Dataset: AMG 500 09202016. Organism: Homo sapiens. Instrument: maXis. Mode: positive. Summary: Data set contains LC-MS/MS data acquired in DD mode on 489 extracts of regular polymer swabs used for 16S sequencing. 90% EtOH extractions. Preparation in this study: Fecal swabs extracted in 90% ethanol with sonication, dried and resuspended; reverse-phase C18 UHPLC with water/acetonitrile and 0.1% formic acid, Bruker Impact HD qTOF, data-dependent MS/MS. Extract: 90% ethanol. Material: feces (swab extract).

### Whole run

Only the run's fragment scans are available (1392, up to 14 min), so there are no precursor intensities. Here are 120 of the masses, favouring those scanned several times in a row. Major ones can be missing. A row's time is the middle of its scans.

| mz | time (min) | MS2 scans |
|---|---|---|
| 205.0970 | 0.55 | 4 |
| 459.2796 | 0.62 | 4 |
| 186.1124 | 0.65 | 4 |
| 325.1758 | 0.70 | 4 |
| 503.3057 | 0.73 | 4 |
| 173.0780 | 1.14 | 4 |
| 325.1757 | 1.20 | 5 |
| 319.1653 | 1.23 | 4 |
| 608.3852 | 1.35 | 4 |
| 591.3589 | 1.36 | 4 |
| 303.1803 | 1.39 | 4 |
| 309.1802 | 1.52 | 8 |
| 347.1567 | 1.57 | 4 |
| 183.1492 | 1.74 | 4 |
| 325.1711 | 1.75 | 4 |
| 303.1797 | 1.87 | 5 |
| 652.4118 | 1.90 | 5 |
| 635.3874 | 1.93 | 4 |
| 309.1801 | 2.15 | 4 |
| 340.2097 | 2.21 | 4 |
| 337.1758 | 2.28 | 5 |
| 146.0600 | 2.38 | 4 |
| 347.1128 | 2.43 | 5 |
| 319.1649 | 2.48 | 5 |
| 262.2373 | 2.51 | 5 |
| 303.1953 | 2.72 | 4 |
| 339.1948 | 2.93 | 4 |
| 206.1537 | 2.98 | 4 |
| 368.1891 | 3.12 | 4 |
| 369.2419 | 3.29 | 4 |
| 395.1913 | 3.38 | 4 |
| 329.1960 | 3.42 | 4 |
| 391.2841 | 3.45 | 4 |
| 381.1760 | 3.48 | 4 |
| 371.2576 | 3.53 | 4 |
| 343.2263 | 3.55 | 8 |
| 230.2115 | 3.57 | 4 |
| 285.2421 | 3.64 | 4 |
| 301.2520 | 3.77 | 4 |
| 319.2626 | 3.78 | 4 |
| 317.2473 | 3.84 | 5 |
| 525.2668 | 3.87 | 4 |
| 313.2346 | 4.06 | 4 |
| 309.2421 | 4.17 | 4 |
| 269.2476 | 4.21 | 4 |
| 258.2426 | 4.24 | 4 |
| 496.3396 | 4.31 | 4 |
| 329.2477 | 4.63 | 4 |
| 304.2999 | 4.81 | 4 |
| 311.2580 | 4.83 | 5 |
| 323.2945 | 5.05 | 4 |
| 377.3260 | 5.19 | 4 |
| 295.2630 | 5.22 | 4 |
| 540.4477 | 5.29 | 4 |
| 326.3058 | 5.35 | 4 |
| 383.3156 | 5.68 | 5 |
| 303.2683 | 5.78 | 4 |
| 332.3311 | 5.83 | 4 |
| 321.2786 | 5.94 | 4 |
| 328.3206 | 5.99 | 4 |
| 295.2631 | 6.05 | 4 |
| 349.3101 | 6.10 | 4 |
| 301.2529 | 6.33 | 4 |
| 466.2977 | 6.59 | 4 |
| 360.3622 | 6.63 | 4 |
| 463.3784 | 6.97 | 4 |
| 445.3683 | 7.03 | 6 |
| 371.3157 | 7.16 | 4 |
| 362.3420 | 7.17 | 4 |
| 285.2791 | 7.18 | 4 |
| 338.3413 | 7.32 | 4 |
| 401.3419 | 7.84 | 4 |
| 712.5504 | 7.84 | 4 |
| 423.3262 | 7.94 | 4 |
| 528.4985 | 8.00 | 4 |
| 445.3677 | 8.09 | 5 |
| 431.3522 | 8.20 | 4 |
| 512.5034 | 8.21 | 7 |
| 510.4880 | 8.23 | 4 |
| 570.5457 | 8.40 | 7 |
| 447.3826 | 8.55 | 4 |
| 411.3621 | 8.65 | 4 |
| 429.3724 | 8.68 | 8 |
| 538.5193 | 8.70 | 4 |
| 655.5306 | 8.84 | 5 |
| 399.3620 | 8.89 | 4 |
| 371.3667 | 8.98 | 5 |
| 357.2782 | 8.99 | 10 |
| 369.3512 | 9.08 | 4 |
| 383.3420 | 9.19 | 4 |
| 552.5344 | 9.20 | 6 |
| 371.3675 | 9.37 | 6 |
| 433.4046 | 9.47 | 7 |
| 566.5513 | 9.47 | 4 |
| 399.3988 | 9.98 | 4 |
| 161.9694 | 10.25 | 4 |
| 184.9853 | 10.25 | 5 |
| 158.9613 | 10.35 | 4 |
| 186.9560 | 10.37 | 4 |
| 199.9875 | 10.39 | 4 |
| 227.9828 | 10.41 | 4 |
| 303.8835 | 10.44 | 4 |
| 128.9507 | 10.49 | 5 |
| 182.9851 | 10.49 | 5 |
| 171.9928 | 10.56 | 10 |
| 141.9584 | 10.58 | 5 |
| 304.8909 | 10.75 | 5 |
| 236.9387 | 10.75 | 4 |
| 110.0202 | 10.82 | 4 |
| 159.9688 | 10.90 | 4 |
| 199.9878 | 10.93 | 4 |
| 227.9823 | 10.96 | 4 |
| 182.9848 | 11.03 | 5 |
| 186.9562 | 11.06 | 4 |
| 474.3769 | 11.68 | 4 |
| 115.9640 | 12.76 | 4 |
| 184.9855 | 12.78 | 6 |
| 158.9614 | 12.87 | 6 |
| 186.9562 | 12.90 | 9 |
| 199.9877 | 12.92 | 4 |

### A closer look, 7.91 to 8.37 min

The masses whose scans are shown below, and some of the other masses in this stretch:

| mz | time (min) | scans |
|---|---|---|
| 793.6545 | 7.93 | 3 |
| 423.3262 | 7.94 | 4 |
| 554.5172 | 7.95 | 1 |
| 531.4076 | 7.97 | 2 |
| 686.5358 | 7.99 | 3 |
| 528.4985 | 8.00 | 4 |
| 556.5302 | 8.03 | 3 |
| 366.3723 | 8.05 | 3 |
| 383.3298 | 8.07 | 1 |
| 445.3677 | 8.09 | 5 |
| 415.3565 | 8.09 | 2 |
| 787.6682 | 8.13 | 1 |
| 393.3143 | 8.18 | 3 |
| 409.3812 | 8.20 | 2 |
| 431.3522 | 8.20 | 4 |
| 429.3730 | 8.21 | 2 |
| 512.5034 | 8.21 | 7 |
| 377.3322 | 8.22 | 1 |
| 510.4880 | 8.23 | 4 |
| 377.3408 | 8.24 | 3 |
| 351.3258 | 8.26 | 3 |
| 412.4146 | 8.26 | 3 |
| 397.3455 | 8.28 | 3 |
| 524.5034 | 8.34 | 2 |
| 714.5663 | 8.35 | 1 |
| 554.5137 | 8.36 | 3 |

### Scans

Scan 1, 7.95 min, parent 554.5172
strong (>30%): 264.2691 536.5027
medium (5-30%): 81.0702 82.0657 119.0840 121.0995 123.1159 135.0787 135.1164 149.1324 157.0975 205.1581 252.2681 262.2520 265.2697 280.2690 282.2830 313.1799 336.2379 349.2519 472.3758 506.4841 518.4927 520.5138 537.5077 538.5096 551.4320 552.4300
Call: By mass alone: 149.1324 C11H17+, 135.1164 C10H15+, 81.0702 C6H9+. No confident formula. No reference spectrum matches.

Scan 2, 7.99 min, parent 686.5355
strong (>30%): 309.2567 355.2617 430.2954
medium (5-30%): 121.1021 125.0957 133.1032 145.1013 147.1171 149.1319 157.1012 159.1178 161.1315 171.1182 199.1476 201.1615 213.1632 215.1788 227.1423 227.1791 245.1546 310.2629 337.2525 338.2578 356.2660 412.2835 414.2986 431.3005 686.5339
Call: C42H72NO6+; most likely C42H71NO6 as [M+H]+. No structure assigned. Class: Steroids and steroid derivatives.
Structure candidates for C42H71NO6 [M+H]+, most likely first:
CCCCCCCCCCCCCCCC(=O)OC1CCC2(C)C(CCC3C2CC(=O)C2(C)C(C(C)CCC(=O)NCC(=O)O)CCC32)C1 (in silico): 0.18
something else: 0.82
Peak assignments:
125.0957 = C8H13O+
145.1013 = C11H13+
147.1171 = C11H15+
149.1319 = C11H17+
157.1012 = C12H13+
161.1315 = C12H17+
199.1476 = C15H19+
213.1632 = C16H21+
215.1788 = C16H23+
227.1423 = C16H19O+
227.1791 = C17H23+
309.2567 = C23H33+
337.2525 = C24H33O+
355.2617 = C24H35O2+
412.2835 = C26H38NO3+
414.2986 = C26H40NO3+
430.2954 = C26H40NO4+
686.5339 = C42H72NO6+ (precursor)

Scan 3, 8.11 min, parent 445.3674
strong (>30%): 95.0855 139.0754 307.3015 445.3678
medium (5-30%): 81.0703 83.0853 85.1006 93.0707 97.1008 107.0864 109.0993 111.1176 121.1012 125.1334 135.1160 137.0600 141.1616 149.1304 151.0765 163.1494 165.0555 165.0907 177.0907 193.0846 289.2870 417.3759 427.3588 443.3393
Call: Tentative composition C29H49O3+. This scan alone may not settle the call.
Peak assignments:
81.0703 = C6H9+
83.0853 = C6H11+
85.1006 = C6H13+
93.0707 = C7H9+
95.0855 = C7H11+
97.1008 = C7H13+
111.1176 = C8H15+
121.1012 = C9H13+
135.1160 = C10H15+
137.0600 = C8H9O2+
139.0754 = C8H11O2+
165.0907 = C10H13O2+
177.0907 = C11H13O2+
445.3678 = C29H49O3+ (precursor)

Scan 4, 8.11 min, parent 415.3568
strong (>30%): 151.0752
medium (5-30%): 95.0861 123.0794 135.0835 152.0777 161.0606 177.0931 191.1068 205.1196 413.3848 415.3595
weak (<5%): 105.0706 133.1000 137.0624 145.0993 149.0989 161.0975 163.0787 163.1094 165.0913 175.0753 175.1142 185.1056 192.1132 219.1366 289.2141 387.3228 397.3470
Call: Tentative composition C28H47O2+. This scan alone may not settle the call.
Structure candidates for C28H46O2 [M+H]+, most likely first:
CC(C)=CCCC(C)CCCC(C)CCCC1(C)CCc2cc(O)c(C)c(C)c2O1: 0.10
CC(=CCCC(C)CCCC1(C)CCc2cc(O)c(C)c(C)c2O1)CCCC(C)C: 0.08
CC(=CCCC1(C)CCc2cc(O)c(C)c(C)c2O1)CCCC(C)CCCC(C)C: 0.08
CC(=CCCC(C)CCCC1(C)CCc2c(C)c(O)cc(C)c2O1)CCCC(C)C: 0.07
CC(C)=CCCC(C)CCCC(C)CCCC1(C)CCc2c(C)c(O)cc(C)c2O1: 0.07
something else: 0.60
Peak assignments:
95.0861 = C7H11+
123.0794 = C8H11O+
151.0752 = C9H11O2+
191.1068 = C12H15O2+
415.3595 = C28H47O2+ (precursor)

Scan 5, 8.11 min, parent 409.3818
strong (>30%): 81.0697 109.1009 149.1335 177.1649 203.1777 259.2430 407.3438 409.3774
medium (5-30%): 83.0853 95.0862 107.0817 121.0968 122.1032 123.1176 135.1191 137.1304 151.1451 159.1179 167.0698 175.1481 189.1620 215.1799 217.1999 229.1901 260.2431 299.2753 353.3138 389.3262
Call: By mass alone: 121.0968 C4H13N2O2+, 109.1009 C8H13+, 107.0817 C3H11N2O2+, 83.0853 C6H11+, 81.0697 C6H9+. No confident formula. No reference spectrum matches.

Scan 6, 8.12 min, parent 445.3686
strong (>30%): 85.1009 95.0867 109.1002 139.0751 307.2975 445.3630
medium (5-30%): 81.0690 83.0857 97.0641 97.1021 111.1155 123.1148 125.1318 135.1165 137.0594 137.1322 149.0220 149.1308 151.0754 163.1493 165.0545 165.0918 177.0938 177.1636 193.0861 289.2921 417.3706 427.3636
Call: Ion formula C29H49O3+; adduct and structure open. This scan alone may not settle the call.
Structure candidates for C29H48O3 [M+H]+, most likely first:
CC(=O)Oc1cc(C)c2c(c1)CCC(C)(CCCC(C)CCCC(C)CCCC(C)C)O2: 0.06
CCCCCCCCCCCCCCCCCCC=CC(=O)c1ccc(OC)c(OC)c1 (in silico): 0.04
something else: 0.90
Peak assignments:
81.0690 = C6H9+
83.0857 = C6H11+
85.1009 = C6H13+
97.0641 = C6H9O+
109.1002 = C8H13+
125.1318 = C9H17+
135.1165 = C10H15+
137.0594 = C8H9O2+
137.1322 = C10H17+
139.0751 = C8H11O2+
151.0754 = C9H11O2+
165.0545 = C9H9O3+
177.1636 = C13H21+
193.0861 = C11H13O3+
417.3706 = C28H49O2+ loss of CO
445.3630 = C29H49O3+ (precursor)

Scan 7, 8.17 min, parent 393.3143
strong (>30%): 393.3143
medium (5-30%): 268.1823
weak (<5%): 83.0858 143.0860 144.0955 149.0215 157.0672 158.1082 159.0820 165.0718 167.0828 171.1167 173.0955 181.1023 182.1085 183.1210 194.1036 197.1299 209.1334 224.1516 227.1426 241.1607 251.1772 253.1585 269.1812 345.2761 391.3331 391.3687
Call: C28H41O+; most likely C28H40O as [M+H]+. No structure assigned. This scan alone may not settle the call.
Peak assignments:
83.0858 = C6H11+
143.0860 = C11H11+
171.1167 = C13H15+
173.0955 = C12H13O+
227.1426 = C16H19O+ loss of C12H22
253.1585 = C18H21O+ loss of C10H20
268.1823 = C19H24O+•
393.3143 = C28H41O+ (precursor)

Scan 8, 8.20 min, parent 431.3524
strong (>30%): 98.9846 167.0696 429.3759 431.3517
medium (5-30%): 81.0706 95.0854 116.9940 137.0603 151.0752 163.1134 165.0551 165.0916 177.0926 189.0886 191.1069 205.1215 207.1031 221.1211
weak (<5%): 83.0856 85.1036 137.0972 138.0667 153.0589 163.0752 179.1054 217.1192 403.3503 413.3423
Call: Tentative composition C28H47O3+. This scan alone may not settle the call.
Peak assignments:
81.0706 = C6H9+
95.0854 = C7H11+
137.0603 = C8H9O2+
151.0752 = C9H11O2+
165.0551 = C9H9O3+
165.0916 = C10H13O2+
167.0696 = C9H11O3+
191.1069 = C12H15O2+
205.1215 = C13H17O2+
431.3517 = C28H47O3+ (precursor)

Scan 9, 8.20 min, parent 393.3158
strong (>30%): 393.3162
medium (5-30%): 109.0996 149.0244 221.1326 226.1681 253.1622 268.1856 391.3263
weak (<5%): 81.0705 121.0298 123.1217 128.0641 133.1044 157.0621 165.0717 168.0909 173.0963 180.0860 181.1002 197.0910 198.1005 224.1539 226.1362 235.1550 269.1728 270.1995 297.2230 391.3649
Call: Tentative composition C28H41O+. This scan alone may not settle the call.

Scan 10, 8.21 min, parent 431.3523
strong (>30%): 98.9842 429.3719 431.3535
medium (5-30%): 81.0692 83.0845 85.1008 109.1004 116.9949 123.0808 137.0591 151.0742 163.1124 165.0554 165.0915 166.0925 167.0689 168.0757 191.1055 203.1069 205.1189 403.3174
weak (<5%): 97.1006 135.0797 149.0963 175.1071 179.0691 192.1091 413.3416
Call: Tentative composition C28H47O3+. This scan alone may not settle the call.

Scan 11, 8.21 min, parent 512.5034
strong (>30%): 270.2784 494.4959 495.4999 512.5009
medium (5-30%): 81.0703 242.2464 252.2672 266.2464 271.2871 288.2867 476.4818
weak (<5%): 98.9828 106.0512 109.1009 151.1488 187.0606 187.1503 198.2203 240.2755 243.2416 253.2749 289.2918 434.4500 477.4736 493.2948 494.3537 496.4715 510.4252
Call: Ion formula C32H66NO3+; adduct and structure open.

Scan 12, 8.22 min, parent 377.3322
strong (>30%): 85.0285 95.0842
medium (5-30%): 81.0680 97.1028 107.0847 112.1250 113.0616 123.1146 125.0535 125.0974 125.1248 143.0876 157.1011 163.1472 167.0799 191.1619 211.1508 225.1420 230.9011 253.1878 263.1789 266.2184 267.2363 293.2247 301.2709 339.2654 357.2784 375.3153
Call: By mass alone: 157.1011 C12H13+, 107.0847 C8H11+, 85.0285 C4H5O2+. No confident formula. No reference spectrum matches.

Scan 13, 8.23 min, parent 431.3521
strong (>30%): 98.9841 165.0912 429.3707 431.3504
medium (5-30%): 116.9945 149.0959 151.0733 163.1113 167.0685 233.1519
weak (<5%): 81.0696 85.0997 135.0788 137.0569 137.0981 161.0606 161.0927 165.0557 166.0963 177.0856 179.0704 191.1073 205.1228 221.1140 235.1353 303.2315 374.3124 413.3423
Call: Tentative composition C28H47O3+. This scan alone may not settle the call. Some main peaks are unassigned, so the spectrum may be mixed.

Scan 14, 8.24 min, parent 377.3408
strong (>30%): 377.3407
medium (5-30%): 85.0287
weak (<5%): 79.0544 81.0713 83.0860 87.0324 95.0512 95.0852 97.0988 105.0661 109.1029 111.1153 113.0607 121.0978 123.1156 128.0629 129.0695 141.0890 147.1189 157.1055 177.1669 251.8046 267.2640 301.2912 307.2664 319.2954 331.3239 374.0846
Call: C25H45O2+; most likely C25H44O2 as [M+H]+. No structure assigned.
Structure candidates for C25H44O2 [M+H]+, most likely first:
6-methyl-2-[(Z)-nonadec-10-enyl]-2,3-dihydropyran-4-one, CCCCCCCCC=CCCCCCCCCCC1CC(=O)C=C(C)O1: 0.21
6-methyl-2-[(E)-nonadec-2-enyl]-2,3-dihydropyran-4-one, CCCCCCCCCCCCCCCCC=CCC1CC(=O)C=C(C)O1: 0.08
6-methyl-2-nonadec-1-en-10-yl-2,3-dihydropyran-4-one, C=CCCCCCCCC(CCCCCCCCC)C1CC(=O)C=C(C)O1: 0.04
6-methyl-2-nonadec-1-enyl-2,3-dihydropyran-4-one, CCCCCCCCCCCCCCCCCC=CC1CC(=O)C=C(C)O1: 0.04
something else: 0.63
Peak assignments:
83.0860 = C6H11+
85.0287 = C4H5O2+
95.0852 = C7H11+
377.3407 = C25H45O2+ (precursor)

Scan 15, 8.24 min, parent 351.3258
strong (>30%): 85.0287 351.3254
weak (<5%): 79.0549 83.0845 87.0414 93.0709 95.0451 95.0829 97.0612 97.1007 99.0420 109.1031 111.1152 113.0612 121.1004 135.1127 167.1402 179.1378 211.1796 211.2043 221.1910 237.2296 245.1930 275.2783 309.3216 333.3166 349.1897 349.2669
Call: Formula candidates: C23H43O2+, score 0.71. If C23H43O2+: assigned product ions: 97.1007 C7H13+, 85.0287 C4H5O2+, 83.0845 C6H11+. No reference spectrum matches.

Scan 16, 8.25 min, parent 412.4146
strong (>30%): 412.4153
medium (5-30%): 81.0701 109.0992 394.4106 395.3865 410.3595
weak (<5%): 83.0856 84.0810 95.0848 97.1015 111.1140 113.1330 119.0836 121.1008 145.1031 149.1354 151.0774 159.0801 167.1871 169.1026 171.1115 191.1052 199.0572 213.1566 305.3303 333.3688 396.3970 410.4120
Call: Tentative composition C26H54NO2+.

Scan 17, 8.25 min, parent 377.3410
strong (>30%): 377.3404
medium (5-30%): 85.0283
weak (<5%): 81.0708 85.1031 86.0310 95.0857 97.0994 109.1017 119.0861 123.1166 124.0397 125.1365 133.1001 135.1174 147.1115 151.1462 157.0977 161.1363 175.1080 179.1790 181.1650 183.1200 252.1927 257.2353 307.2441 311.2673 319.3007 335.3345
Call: Tentative composition C25H45O2+.
Structure candidates for C25H44O2 [M+H]+, most likely first:
6-methyl-2-nonadec-1-en-10-yl-2,3-dihydropyran-4-one, C=CCCCCCCCC(CCCCCCCCC)C1CC(=O)C=C(C)O1: 0.06
6-methyl-2-[(Z)-nonadec-10-enyl]-2,3-dihydropyran-4-one, CCCCCCCCC=CCCCCCCCCCC1CC(=O)C=C(C)O1: 0.06
6-methyl-2-[(E)-nonadec-2-enyl]-2,3-dihydropyran-4-one, CCCCCCCCCCCCCCCCC=CCC1CC(=O)C=C(C)O1: 0.05
6-methyl-2-nonadec-1-enyl-2,3-dihydropyran-4-one, CCCCCCCCCCCCCCCCCC=CC1CC(=O)C=C(C)O1: 0.05
something else: 0.78
Peak assignments:
85.0283 = C4H5O2+
95.0857 = C7H11+
109.1017 = C8H13+
119.0861 = C9H11+
123.1166 = C9H15+
133.1001 = C10H13+
135.1174 = C10H15+
179.1790 = C13H23+ loss of C12H22O2
377.3404 = C25H45O2+ (precursor)

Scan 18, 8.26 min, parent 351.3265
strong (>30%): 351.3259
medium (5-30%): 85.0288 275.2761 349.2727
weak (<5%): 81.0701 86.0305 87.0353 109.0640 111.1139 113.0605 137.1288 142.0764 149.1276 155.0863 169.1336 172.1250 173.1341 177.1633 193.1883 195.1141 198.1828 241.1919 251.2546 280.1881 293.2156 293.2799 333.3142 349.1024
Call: By mass alone: 149.1276 C6H17N2O2+, 85.0288 C4H5O2+, 81.0701 C6H9+. No confident formula. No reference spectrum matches.

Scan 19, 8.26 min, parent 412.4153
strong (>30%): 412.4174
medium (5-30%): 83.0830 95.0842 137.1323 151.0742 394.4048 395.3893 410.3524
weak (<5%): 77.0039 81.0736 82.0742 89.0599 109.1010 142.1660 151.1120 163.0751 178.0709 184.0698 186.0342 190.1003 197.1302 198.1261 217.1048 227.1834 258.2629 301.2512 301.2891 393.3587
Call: Neutral losses: NH3 to 395.3893, H2O to 394.4048. By mass alone: 151.1120 C10H15O+, 137.1323 C10H17+, 109.1010 C8H13+, 89.0599 C4H9O2+. No confident formula. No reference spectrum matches.

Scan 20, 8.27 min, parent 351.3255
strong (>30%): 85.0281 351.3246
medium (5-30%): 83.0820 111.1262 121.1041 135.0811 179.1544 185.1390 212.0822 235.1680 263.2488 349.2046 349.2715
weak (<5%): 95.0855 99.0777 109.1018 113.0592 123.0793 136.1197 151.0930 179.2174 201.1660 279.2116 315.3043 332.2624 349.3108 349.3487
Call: Neutral losses: 2 H2O to 315.3043. By mass alone: 95.0855 C7H11+, 85.0281 C4H5O2+. No confident formula. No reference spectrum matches.

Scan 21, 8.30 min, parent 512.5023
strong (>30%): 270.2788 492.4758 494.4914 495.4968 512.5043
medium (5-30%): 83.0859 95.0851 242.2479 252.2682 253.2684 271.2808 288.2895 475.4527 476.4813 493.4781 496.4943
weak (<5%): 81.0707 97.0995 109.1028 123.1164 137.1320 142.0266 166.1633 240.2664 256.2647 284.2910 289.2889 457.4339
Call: C32H66NO3+; most likely C32H65NO3 as [M+H]+. No structure assigned. Class: Sphingolipids.
Peak assignments:
81.0707 = C6H9+
83.0859 = C6H11+
95.0851 = C7H11+
242.2479 = C15H32NO+
252.2682 = C17H34N+
270.2788 = C17H36NO+
288.2895 = C17H38NO2+
476.4813 = C32H62NO+ loss of 2 H2O
494.4914 = C32H64NO2+ loss of H2O
512.5043 = C32H66NO3+ (precursor)

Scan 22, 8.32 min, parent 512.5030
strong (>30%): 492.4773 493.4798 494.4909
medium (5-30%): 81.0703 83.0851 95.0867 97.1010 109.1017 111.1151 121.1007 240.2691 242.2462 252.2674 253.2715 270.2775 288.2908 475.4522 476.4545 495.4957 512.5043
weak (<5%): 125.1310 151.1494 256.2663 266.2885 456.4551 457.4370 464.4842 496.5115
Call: Ion formula C32H66NO3+; adduct and structure open.

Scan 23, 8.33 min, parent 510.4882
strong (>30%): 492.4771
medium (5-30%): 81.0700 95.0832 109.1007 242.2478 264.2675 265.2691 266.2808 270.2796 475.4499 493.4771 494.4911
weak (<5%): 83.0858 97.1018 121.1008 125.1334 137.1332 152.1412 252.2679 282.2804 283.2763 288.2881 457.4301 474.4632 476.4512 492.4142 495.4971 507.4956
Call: Tentatively the lipid Cer 32:1;O2 (C32H63NO3, [M+H]+).
Peak assignments:
81.0700 = C6H9+
83.0858 = C6H11+
97.1018 = C7H13+
109.1007 = C8H13+
242.2478 = C15H32NO+
264.2675 = C18H34N+
270.2796 = C17H36NO+
288.2881 = C17H38NO2+
475.4499 = C32H59O2+ loss of H2O + NH3
492.4771 = C32H62NO2+ loss of H2O

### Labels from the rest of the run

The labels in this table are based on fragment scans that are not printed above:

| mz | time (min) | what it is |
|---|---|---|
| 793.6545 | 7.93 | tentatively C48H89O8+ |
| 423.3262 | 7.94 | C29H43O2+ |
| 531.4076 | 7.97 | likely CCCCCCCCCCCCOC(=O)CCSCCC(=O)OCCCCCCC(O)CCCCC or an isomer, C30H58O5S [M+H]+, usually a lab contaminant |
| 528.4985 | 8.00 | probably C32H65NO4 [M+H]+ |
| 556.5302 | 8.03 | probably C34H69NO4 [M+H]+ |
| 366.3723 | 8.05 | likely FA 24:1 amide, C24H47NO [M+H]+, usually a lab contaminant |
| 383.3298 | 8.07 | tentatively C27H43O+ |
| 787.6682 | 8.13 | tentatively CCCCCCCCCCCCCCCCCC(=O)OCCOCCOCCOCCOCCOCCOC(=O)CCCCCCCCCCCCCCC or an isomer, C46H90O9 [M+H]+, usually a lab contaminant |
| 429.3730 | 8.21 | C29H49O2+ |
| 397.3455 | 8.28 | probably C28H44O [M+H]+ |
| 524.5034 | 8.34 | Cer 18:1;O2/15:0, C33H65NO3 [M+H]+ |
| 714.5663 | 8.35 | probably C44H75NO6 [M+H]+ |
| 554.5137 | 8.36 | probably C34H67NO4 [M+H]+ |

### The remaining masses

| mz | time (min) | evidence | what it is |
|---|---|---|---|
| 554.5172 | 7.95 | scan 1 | no label |
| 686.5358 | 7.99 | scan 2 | probably C42H71NO6 [M+H]+ |
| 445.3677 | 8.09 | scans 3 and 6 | tentatively C29H49O3+ |
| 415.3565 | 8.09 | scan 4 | tentatively C28H47O2+ |
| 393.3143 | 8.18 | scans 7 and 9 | probably C28H40O [M+H]+ |
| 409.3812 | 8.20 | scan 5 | no label |
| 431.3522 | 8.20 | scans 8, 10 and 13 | tentatively C28H47O3+ |
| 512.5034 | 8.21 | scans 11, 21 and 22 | probably C32H65NO3 [M+H]+ |
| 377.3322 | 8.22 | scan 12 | no label |
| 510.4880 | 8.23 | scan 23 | tentatively Cer 32:1;O2, C32H63NO3 [M+H]+ |
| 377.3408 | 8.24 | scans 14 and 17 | probably C25H44O2 [M+H]+ |
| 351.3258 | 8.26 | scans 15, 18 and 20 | no label |
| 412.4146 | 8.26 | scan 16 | tentatively C26H54NO2+ |